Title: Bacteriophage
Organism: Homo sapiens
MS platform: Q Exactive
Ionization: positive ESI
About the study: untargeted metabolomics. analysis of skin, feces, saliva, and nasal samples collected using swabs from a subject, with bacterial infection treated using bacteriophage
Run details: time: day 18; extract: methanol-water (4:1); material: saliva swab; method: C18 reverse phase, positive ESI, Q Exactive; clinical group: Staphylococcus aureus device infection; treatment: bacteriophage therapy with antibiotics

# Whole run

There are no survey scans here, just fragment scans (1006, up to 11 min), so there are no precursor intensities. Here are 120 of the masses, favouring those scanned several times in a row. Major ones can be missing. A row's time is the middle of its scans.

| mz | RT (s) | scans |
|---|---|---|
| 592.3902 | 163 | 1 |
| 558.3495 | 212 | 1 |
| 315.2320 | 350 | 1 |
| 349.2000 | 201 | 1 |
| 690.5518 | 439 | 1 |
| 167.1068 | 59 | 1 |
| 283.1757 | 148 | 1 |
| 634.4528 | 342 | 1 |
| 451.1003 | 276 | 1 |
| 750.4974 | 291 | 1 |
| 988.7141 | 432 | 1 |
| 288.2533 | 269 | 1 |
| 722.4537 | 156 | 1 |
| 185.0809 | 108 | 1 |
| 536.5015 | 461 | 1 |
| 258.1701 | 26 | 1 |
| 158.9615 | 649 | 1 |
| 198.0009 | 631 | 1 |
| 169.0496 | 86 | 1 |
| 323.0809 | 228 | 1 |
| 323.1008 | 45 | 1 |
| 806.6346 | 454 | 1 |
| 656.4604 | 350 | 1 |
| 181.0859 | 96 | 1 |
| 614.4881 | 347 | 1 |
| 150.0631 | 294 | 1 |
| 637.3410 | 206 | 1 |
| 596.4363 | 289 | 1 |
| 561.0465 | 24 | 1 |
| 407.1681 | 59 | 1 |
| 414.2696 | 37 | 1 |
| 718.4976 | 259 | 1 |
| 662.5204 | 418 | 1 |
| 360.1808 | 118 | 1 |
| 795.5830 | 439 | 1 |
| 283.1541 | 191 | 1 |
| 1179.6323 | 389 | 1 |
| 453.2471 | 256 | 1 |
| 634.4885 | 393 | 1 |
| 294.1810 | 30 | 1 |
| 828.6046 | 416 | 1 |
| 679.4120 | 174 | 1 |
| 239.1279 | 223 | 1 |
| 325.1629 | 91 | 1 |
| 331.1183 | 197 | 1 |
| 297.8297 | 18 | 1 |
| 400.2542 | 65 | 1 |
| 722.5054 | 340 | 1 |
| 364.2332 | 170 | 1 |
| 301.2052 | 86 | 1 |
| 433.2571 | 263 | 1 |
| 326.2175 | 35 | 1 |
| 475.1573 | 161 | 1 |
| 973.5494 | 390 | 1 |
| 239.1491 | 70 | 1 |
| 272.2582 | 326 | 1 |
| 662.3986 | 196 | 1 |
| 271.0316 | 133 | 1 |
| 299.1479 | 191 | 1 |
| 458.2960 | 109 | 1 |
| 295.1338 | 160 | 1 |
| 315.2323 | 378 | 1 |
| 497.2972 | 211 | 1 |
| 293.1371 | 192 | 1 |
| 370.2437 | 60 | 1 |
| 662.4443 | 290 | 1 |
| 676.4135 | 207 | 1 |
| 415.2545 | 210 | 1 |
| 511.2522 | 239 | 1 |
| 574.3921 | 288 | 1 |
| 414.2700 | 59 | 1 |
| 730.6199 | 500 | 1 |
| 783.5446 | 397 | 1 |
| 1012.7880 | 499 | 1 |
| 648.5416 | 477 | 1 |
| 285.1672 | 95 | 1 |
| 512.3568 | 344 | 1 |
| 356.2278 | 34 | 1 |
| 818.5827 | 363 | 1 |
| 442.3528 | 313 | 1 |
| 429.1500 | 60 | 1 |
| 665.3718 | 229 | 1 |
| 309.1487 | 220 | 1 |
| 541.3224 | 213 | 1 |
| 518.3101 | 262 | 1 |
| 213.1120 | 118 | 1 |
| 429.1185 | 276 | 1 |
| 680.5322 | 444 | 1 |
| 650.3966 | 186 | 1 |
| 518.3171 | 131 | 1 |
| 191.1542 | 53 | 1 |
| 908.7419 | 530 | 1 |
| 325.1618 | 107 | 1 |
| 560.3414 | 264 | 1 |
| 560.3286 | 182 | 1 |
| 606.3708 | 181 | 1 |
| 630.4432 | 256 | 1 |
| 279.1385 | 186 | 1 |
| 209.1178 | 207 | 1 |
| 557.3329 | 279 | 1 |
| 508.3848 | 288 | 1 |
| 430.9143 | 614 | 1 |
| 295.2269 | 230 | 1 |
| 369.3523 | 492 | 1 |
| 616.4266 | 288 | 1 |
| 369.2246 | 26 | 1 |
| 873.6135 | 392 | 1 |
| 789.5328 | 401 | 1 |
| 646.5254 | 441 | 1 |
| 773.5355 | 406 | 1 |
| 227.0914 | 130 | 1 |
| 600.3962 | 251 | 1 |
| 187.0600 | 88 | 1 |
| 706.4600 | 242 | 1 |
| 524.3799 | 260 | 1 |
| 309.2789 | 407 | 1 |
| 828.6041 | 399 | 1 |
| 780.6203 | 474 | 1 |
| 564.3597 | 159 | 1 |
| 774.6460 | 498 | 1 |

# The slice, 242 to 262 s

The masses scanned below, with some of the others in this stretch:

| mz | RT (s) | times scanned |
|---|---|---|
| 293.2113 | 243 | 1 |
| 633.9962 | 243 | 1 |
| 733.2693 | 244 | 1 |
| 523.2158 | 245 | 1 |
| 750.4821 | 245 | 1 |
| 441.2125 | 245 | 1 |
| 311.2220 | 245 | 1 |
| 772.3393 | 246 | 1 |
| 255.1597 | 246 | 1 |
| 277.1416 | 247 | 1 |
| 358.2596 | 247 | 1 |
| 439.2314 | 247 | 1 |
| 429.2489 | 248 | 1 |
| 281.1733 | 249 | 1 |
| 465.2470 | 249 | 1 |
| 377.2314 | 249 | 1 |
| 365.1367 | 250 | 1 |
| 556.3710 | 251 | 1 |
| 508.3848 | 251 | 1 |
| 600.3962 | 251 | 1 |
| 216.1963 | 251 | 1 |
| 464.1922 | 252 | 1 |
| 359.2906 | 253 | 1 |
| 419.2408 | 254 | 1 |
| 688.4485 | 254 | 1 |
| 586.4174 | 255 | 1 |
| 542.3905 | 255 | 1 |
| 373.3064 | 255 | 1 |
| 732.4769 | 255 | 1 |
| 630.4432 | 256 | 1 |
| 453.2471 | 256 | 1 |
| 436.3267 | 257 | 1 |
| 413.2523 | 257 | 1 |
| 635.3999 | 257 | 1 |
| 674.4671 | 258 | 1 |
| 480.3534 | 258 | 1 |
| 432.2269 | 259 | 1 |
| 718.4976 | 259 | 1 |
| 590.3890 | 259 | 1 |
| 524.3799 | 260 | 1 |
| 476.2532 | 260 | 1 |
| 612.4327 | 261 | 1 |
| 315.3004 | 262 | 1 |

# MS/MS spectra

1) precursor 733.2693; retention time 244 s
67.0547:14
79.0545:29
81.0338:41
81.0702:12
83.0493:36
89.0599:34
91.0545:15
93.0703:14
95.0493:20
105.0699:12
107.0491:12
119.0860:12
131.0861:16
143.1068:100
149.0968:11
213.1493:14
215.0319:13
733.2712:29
Tentative formulas, best first: C36H45O16+ 0.77; C29H50O19P+ 0.17. Top candidate: [M+H]+ of C36H44O16. Assuming C36H45O16+: assigned product ions: 213.1493 C12H21O3+, 149.0968 C10H13O+, 143.1068 C8H15O2+, 131.0861 C10H11+, 119.0860 C9H11+, 107.0491 C7H7O+, 105.0699 C8H9+, 95.0493 C6H7O+, 93.0703 C7H9+, 91.0545 C7H7+, 89.0599 C4H9O2+, 83.0493 C5H7O+, 81.0702 C6H9+, 81.0338 C5H5O+, 79.0545 C6H7+, 67.0547 C5H7+.

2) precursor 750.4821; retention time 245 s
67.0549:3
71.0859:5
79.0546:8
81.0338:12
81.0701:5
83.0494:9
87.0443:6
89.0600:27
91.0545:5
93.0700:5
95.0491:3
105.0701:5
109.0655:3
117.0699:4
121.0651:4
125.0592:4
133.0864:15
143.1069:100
Likely formula C34H68O16 ([M+NH4]+, ion C34H72NO16+). (p = 0.84).
Ranked candidates for C34H68O16 [M+NH4]+: 20% CCCCCC(=O)OCCOCCOCCOCCOCCOCCOCCOCCOCCOCCOCCOCCOCCOCCO (in silico) | 80% none of these
Peak assignments: m/z 71.0859 C5H11+ | m/z 79.0546 C6H7+ | m/z 81.0338 C5H5O+ | m/z 81.0701 C6H9+ | m/z 83.0494 C5H7O+ | m/z 87.0443 C4H7O2+ | m/z 89.0600 C4H9O2+ | m/z 91.0545 C7H7+ | m/z 93.0700 C7H9+ | m/z 105.0701 C8H9+ | m/z 133.0864 C6H13O3+ | m/z 143.1069 C8H15O2+

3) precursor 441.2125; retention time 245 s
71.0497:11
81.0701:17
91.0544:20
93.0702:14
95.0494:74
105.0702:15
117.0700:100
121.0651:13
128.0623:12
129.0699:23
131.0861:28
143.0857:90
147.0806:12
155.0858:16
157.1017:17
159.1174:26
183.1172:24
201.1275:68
Likely formula C22H32O9 ([M+H]+, ion C22H33O9+). (p = 0.86).
Peak assignments: m/z 71.0497 C4H7O+ | m/z 81.0701 C6H9+ | m/z 91.0544 C7H7+ | m/z 93.0702 C7H9+ | m/z 95.0494 C6H7O+ | m/z 105.0702 C8H9+ | m/z 117.0700 C9H9+ | m/z 121.0651 C8H9O+ | m/z 128.0623 C10H8+• | m/z 129.0699 C10H9+ | m/z 131.0861 C10H11+ | m/z 143.0857 C11H11+ | m/z 147.0806 C10H11O+ | m/z 155.0858 C12H11+ | m/z 157.1017 C12H13+ | m/z 159.1174 C12H15+ | m/z 183.1172 C14H15+ | m/z 201.1275 C14H17O+

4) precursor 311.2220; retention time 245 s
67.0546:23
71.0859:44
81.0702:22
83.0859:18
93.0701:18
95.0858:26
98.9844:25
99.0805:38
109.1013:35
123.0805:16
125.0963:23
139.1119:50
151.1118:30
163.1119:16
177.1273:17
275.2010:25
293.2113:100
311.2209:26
Level 3: related to FA 18:3;O, with +O (+15.9949 Da). That gives C18H30O4 ([M+H]+). The link is tentative.
Peak assignments: m/z 67.0546 C5H7+ | m/z 71.0859 C5H11+ | m/z 81.0702 C6H9+ | m/z 83.0859 C6H11+ | m/z 93.0701 C7H9+ | m/z 95.0858 C7H11+ | m/z 99.0805 C6H11O+ | m/z 109.1013 C8H13+ | m/z 123.0805 C8H11O+ | m/z 125.0963 C8H13O+ | m/z 139.1119 C9H15O+ | m/z 151.1118 C10H15O+ | m/z 163.1119 C11H15O+ | m/z 177.1273 C12H17O+ | m/z 293.2113 C18H29O3+ | m/z 311.2209 precursor

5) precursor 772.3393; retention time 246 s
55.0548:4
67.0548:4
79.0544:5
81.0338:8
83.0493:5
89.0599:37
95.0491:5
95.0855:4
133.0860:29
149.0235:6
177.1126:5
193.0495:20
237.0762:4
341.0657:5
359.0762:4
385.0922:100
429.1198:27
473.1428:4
Tentative composition C36H54NO17+. (p = 0.59).
Ranked candidates for C36H50O17 [M+NH4]+: 10% O=C(OCCOCCOCCOCCO)c1ccc(C(=O)OCCOCCOC(=O)c2ccc(C(=O)OCCOCCOCCOCCO)cc2)cc1 (in silico) | 90% none of these
Peak assignments: m/z 79.0544 C6H7+ | m/z 81.0338 C5H5O+ | m/z 83.0493 C5H7O+ | m/z 89.0599 C4H9O2+ | m/z 95.0491 C6H7O+ | m/z 95.0855 C7H11+ | m/z 133.0860 C6H13O3+ | m/z 149.0235 C8H5O3+ | m/z 177.1126 C8H17O4+ | m/z 193.0495 C10H9O4+ | m/z 341.0657 C18H13O7+ | m/z 359.0762 C18H15O8+ | m/z 385.0922 C20H17O8+

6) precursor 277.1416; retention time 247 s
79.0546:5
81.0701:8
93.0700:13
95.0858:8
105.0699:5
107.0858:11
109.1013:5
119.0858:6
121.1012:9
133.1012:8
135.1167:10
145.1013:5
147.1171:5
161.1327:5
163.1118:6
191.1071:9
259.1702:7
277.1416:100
Likely formula C14H22O4 ([M+Na]+, ion C14H22NaO4+). This ion alone may not settle the call. (p = 0.84).
Peak assignments: m/z 79.0546 C6H7+ | m/z 81.0701 C6H9+ | m/z 93.0700 C7H9+ | m/z 95.0858 C7H11+ | m/z 105.0699 C8H9+ | m/z 107.0858 C8H11+ | m/z 109.1013 C8H13+ | m/z 119.0858 C9H11+ | m/z 121.1012 C9H13+ | m/z 133.1012 C10H13+ | m/z 135.1167 C10H15+ | m/z 145.1013 C11H13+ | m/z 147.1171 C11H15+ | m/z 161.1327 C12H17+ | m/z 163.1118 C11H15O+ | m/z 191.1071 C12H15O2+ | m/z 277.1416 precursor

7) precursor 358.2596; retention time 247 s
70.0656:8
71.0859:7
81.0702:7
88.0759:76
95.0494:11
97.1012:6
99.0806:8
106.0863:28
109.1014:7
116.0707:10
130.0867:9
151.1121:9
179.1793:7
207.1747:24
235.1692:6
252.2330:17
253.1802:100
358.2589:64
Tentative formulas, best first: C19H36NO5+ 0.71. Assuming C19H36NO5+: assigned product ions: 253.1802 C15H25O3+, 252.2330 C16H30NO+, 207.1747 C14H23O+, 179.1793 C13H23+, 151.1121 C10H15O+, 130.0867 C6H12NO2+, 116.0707 C5H10NO2+, 109.1014 C8H13+, 106.0863 C4H12NO2+, 99.0806 C6H11O+, 97.1012 C7H13+, 95.0494 C6H7O+, 88.0759 C4H10NO+, 81.0702 C6H9+, 71.0859 C5H11+, 70.0656 C4H8N+.

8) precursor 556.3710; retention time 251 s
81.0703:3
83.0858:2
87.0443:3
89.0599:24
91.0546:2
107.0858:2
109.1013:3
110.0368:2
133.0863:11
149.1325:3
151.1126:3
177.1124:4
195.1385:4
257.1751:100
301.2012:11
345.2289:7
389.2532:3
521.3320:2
By mass alone: 133.0863 C6H13O3+, 89.0599 C4H9O2+.

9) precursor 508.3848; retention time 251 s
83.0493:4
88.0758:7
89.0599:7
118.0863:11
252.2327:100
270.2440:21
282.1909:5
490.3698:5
Formula only (level 4): ion C26H54NO8+; adduct uncertain.
Peak assignments: m/z 83.0493 C5H7O+ | m/z 89.0599 C4H9O2+ | m/z 252.2327 C16H30NO+ | m/z 270.2440 C16H32NO2+ | m/z 282.1909 C12H28NO6+

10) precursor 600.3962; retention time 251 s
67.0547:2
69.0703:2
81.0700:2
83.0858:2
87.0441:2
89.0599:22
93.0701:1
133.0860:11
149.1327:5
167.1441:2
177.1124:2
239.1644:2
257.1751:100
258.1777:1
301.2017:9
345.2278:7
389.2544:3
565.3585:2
By mass alone: 133.0860 C6H13O3+, 89.0599 C4H9O2+.

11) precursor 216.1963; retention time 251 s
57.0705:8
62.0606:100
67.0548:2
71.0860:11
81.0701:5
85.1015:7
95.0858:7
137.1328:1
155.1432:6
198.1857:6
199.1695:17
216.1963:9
[M+H]+ of C12H25NO2; best candidate, uncertain: NAE 10:0, CCCCCCCCCC(=O)NCCO. (p = 0.67). Likely class: Organonitrogen compounds.
Ranked candidates for C12H25NO2 [M+H]+: 67% NAE 10:0, CCCCCCCCCC(=O)NCCO | 3% 1-(2-hydroxyethylamino)dec-1-en-2-ol, CCCCCCCCC(O)=CNCCO | 30% none of these
Peak assignments: m/z 57.0705 C4H9+ | m/z 62.0606 C2H8NO+ | m/z 71.0860 C5H11+ | m/z 81.0701 C6H9+ | m/z 85.1015 C6H13+ | m/z 95.0858 C7H11+ | m/z 155.1432 C10H19O+ | m/z 198.1857 C12H24NO+ | m/z 199.1695 C12H23O2+ | m/z 216.1963 precursor

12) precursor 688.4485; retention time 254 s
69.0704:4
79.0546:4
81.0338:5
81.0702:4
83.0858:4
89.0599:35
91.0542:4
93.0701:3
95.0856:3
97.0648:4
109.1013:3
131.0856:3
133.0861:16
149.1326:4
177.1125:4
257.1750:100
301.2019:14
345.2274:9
Tentative formulas, best first: C32H66NO14+ 0.56. Top candidate: [M+NH4]+ of C32H62O14. Assuming C32H66NO14+: assigned product ions: 345.2274 C18H33O6+, 301.2019 C16H29O5+, 257.1750 C14H25O4+, 133.0861 C6H13O3+, 89.0599 C4H9O2+, 83.0858 C6H11+, 81.0702 C6H9+, 81.0338 C5H5O+, 79.0546 C6H7+.

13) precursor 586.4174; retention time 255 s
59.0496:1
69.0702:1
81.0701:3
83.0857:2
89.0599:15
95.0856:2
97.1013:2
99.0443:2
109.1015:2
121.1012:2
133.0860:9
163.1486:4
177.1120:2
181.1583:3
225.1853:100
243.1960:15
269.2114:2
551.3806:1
Likely formula C28H56O11 ([M+NH4]+, ion C28H60NO11+). (p = 0.99). Likely class: Fatty Acyls.
Peak assignments: m/z 89.0599 C4H9O2+ | m/z 133.0860 C6H13O3+ | m/z 163.1486 C12H19+ | m/z 225.1853 C14H25O2+ | m/z 243.1960 C14H27O3+

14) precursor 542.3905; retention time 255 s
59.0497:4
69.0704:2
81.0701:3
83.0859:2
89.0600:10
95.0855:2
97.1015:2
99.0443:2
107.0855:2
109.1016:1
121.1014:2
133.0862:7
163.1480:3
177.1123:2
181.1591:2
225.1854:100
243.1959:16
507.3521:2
Likely formula C26H52O10 ([M+NH4]+, ion C26H56NO10+). (p = 0.99).
Ranked candidates for C26H52O10 [M+NH4]+: 12% O=C(CCCCCCCCCCCO)OCCOCCOCCOCCOCCOCCOCCO (in silico) | 88% none of these
Peak assignments: m/z 59.0497 C3H7O+ | m/z 89.0600 C4H9O2+ | m/z 133.0862 C6H13O3+ | m/z 225.1854 C14H25O2+ | m/z 243.1959 C14H27O3+

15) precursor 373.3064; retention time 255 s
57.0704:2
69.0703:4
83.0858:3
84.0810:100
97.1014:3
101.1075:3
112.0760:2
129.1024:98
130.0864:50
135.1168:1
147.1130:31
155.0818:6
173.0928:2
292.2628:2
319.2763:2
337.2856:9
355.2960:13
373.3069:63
Likely formula C20H40N2O4 ([M+H]+, ion C20H41N2O4+). (p = 1.00).
Ranked candidates for C20H40N2O4 [M+H]+: 12% 3-hydroxytetradecanoyl lysine, CCCCCCCCCCCC(O)CC(=O)NC(CCCCN)C(=O)O (in silico) | 88% none of these
Peak assignments: m/z 84.0810 C5H10N+ | m/z 129.1024 C6H13N2O+ | m/z 130.0864 C6H12NO2+ | m/z 147.1130 C6H15N2O2+ | m/z 155.0818 C7H11N2O2+ | m/z 337.2856 C20H37N2O2+ | m/z 355.2960 C20H39N2O3+ | m/z 373.3069 precursor

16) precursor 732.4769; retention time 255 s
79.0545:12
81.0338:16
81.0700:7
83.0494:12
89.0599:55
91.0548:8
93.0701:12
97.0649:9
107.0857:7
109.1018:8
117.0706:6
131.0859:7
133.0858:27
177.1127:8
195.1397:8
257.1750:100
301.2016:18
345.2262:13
By mass alone: 133.0858 C6H13O3+, 131.0859 C10H11+, 117.0706 C9H9+, 109.1018 C8H13+, 107.0857 C8H11+, 97.0649 C6H9O+, 93.0701 C7H9+, 91.0548 C7H7+, 89.0599 C4H9O2+, 83.0494 C5H7O+, 81.0700 C6H9+, 81.0338 C5H5O+, 79.0545 C6H7+.

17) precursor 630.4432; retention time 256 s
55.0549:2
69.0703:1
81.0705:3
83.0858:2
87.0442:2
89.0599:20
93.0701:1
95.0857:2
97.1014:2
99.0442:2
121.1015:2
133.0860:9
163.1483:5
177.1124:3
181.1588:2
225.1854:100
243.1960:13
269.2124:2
Likely formula C30H60O12 ([M+NH4]+, ion C30H64NO12+). (p = 0.96). Likely class: Fatty Acyls.
Peak assignments: m/z 89.0599 C4H9O2+ | m/z 133.0860 C6H13O3+ | m/z 163.1483 C12H19+ | m/z 225.1854 C14H25O2+ | m/z 243.1960 C14H27O3+

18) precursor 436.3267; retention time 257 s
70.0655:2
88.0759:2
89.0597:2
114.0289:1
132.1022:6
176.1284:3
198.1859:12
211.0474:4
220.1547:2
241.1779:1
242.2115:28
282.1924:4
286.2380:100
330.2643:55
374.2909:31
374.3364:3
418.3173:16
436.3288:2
Tentative composition C22H46NO7+. (p = 0.51).
Peak assignments: m/z 132.1022 C6H14NO2+ | m/z 198.1859 C12H24NO+ | m/z 242.2115 C14H28NO2+ | m/z 286.2380 C16H32NO3+ | m/z 330.2643 C18H36NO4+ | m/z 374.2909 C20H40NO5+ | m/z 418.3173 C22H44NO6+ | m/z 436.3288 precursor

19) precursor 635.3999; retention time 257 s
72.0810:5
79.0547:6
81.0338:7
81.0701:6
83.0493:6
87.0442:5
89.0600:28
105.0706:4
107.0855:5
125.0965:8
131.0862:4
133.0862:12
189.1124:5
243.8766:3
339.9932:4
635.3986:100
Elutes with scan 17, and together they fit one molecule, C30H60O12, as [M+NH4]+ there and [M+Na]+ here. The ion is then C30H60NaO12+.
Peak assignments: m/z 79.0547 C6H7+ | m/z 81.0338 C5H5O+ | m/z 81.0701 C6H9+ | m/z 83.0493 C5H7O+ | m/z 87.0442 C4H7O2+ | m/z 89.0600 C4H9O2+ | m/z 105.0706 C8H9+ | m/z 107.0855 C8H11+ | m/z 125.0965 C8H13O+ | m/z 131.0862 C10H11+ | m/z 133.0862 C6H13O3+ | m/z 189.1124 C9H17O4+ | m/z 635.3986 precursor

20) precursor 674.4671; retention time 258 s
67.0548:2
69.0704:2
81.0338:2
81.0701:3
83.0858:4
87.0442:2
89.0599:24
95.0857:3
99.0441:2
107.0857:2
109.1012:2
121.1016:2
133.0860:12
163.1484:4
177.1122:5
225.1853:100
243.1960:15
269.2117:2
Likely formula C32H64O13 ([M+NH4]+, ion C32H68NO13+). (p = 0.98).
Ranked candidates for C32H64O13 [M+NH4]+: 12% O=C(CCCCCCCCCCCO)OCCOCCOCCOCCOCCOCCOCCOCCOCCOCCO (in silico) | 3% O=C(O)CCCCCCCCCCCOCCOCCOCCOCCOCCOCCOCCOCCOCCOCCO (in silico) | 85% none of these
Peak assignments: m/z 89.0599 C4H9O2+ | m/z 133.0860 C6H13O3+ | m/z 163.1484 C12H19+ | m/z 177.1122 C8H17O4+ | m/z 225.1853 C14H25O2+ | m/z 243.1960 C14H27O3+

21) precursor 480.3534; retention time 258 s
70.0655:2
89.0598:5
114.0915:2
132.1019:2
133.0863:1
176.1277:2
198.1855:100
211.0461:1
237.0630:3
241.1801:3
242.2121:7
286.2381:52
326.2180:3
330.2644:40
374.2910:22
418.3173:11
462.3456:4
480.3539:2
Formula only (level 4): ion C24H50NO8+; adduct uncertain.
Peak assignments: m/z 89.0598 C4H9O2+ | m/z 198.1855 C12H24NO+ | m/z 242.2121 C14H28NO2+ | m/z 286.2381 C16H32NO3+ | m/z 330.2644 C18H36NO4+ | m/z 374.2910 C20H40NO5+ | m/z 418.3173 C22H44NO6+ | m/z 480.3539 precursor

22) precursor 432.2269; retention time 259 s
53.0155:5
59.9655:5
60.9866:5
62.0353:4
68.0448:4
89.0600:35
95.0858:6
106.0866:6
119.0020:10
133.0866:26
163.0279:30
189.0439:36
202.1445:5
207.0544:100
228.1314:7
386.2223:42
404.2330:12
Mass differences fit CO to 404.2330, CH2O2 to 386.2223. By mass alone: 133.0866 C6H13O3+, 106.0866 C4H12NO2+, 95.0858 C7H11+, 89.0600 C4H9O2+.

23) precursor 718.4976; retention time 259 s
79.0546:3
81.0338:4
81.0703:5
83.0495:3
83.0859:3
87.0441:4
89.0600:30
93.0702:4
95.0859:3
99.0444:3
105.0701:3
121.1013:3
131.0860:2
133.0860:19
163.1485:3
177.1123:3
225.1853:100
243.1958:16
Tentative composition C34H72NO14+. (p = 0.54).
Peak assignments: m/z 81.0338 C5H5O+ | m/z 81.0703 C6H9+ | m/z 89.0600 C4H9O2+ | m/z 93.0702 C7H9+ | m/z 133.0860 C6H13O3+ | m/z 225.1853 C14H25O2+ | m/z 243.1958 C14H27O3+

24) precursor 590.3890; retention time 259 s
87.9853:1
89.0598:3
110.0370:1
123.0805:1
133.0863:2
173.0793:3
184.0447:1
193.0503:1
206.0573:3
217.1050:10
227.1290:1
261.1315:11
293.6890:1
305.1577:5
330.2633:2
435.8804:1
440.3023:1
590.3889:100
Tentative composition C30H56NO10+. This ion alone may not settle the call.

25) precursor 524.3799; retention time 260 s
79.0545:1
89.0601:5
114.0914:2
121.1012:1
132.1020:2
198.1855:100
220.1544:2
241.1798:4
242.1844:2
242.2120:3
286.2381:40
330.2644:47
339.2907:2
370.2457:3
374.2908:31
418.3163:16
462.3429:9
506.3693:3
The ion is C26H54NO9+. This ion alone may not settle the call. (p = 0.93).
Peak assignments: m/z 89.0601 C4H9O2+ | m/z 198.1855 C12H24NO+ | m/z 286.2381 C16H32NO3+ | m/z 330.2644 C18H36NO4+ | m/z 374.2908 C20H40NO5+ | m/z 418.3163 C22H44NO6+ | m/z 462.3429 C24H48NO7+

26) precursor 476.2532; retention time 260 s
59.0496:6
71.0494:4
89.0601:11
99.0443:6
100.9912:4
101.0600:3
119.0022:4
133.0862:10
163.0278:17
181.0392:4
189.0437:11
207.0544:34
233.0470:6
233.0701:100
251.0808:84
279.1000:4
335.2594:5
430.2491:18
Mass differences fit CH2O2 to 430.2491. By mass alone: 133.0862 C6H13O3+, 99.0443 C5H7O2+, 89.0601 C4H9O2+, 59.0496 C3H7O+.

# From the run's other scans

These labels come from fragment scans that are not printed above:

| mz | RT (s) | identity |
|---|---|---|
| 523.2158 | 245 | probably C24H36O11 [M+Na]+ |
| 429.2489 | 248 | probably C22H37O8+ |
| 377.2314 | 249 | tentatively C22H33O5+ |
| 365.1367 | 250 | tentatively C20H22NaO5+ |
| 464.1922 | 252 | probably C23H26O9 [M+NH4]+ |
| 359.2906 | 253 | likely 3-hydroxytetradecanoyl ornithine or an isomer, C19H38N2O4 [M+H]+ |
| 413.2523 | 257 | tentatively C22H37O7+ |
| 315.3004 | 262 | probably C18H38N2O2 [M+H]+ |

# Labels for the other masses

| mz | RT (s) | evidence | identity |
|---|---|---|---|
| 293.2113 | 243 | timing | probably [M+H-H2O]+ of the molecule that gives 311.2220 (C18H30O4) |
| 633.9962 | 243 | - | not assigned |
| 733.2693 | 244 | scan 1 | not assigned |
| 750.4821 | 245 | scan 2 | probably C34H68O16 [M+NH4]+ |
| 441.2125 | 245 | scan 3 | probably C22H32O9 [M+H]+ |
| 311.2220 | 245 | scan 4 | probably C18H30O4 [M+H]+ |
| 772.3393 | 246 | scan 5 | tentatively C36H54NO17+ |
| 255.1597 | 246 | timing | probably [M+H]+ of the molecule that gives 277.1416 (C14H22O4) |
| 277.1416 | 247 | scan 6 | probably C14H22O4 [M+Na]+ |
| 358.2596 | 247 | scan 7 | not assigned |
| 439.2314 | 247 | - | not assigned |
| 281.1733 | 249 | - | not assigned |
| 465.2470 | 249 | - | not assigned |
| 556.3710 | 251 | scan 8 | not assigned |
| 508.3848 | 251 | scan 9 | C26H54NO8+ |
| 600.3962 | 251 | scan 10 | not assigned |
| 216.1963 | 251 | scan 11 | tentatively NAE 10:0, C12H25NO2 [M+H]+ |
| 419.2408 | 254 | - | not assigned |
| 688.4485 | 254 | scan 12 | not assigned |
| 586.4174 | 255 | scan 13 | probably C28H56O11 [M+NH4]+ |
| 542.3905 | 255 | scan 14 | probably C26H52O10 [M+NH4]+ |
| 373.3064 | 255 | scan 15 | probably C20H40N2O4 [M+H]+ |
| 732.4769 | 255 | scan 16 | not assigned |
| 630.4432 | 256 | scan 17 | probably C30H60O12 [M+NH4]+ |
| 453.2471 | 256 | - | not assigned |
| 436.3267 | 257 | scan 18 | tentatively C22H46NO7+ |
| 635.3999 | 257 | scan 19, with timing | probably [M+Na]+ of the molecule that gives 630.4432 (C30H60O12) |
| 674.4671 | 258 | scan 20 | probably C32H64O13 [M+NH4]+ |
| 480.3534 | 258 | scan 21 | C24H50NO8+ |
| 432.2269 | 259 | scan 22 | not assigned |
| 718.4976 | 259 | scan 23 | tentatively C34H72NO14+ |
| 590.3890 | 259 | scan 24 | tentatively C30H56NO10+ |
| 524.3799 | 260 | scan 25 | probably C26H54NO9+ |
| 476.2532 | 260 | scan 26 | not assigned |
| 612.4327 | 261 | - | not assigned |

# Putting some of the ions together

- At 245 s, 2 masses probably come from one molecule, C18H30O4: 311.2220 [M+H]+ and 293.2113 [M+H-H2O]+.
- At 247 s, 2 masses probably come from one molecule, C14H22O4: 277.1416 [M+Na]+ and 255.1597 [M+H]+.
- At 256 s, 2 masses probably come from one molecule, C30H60O12: 630.4432 [M+NH4]+ and 635.3999 [M+Na]+.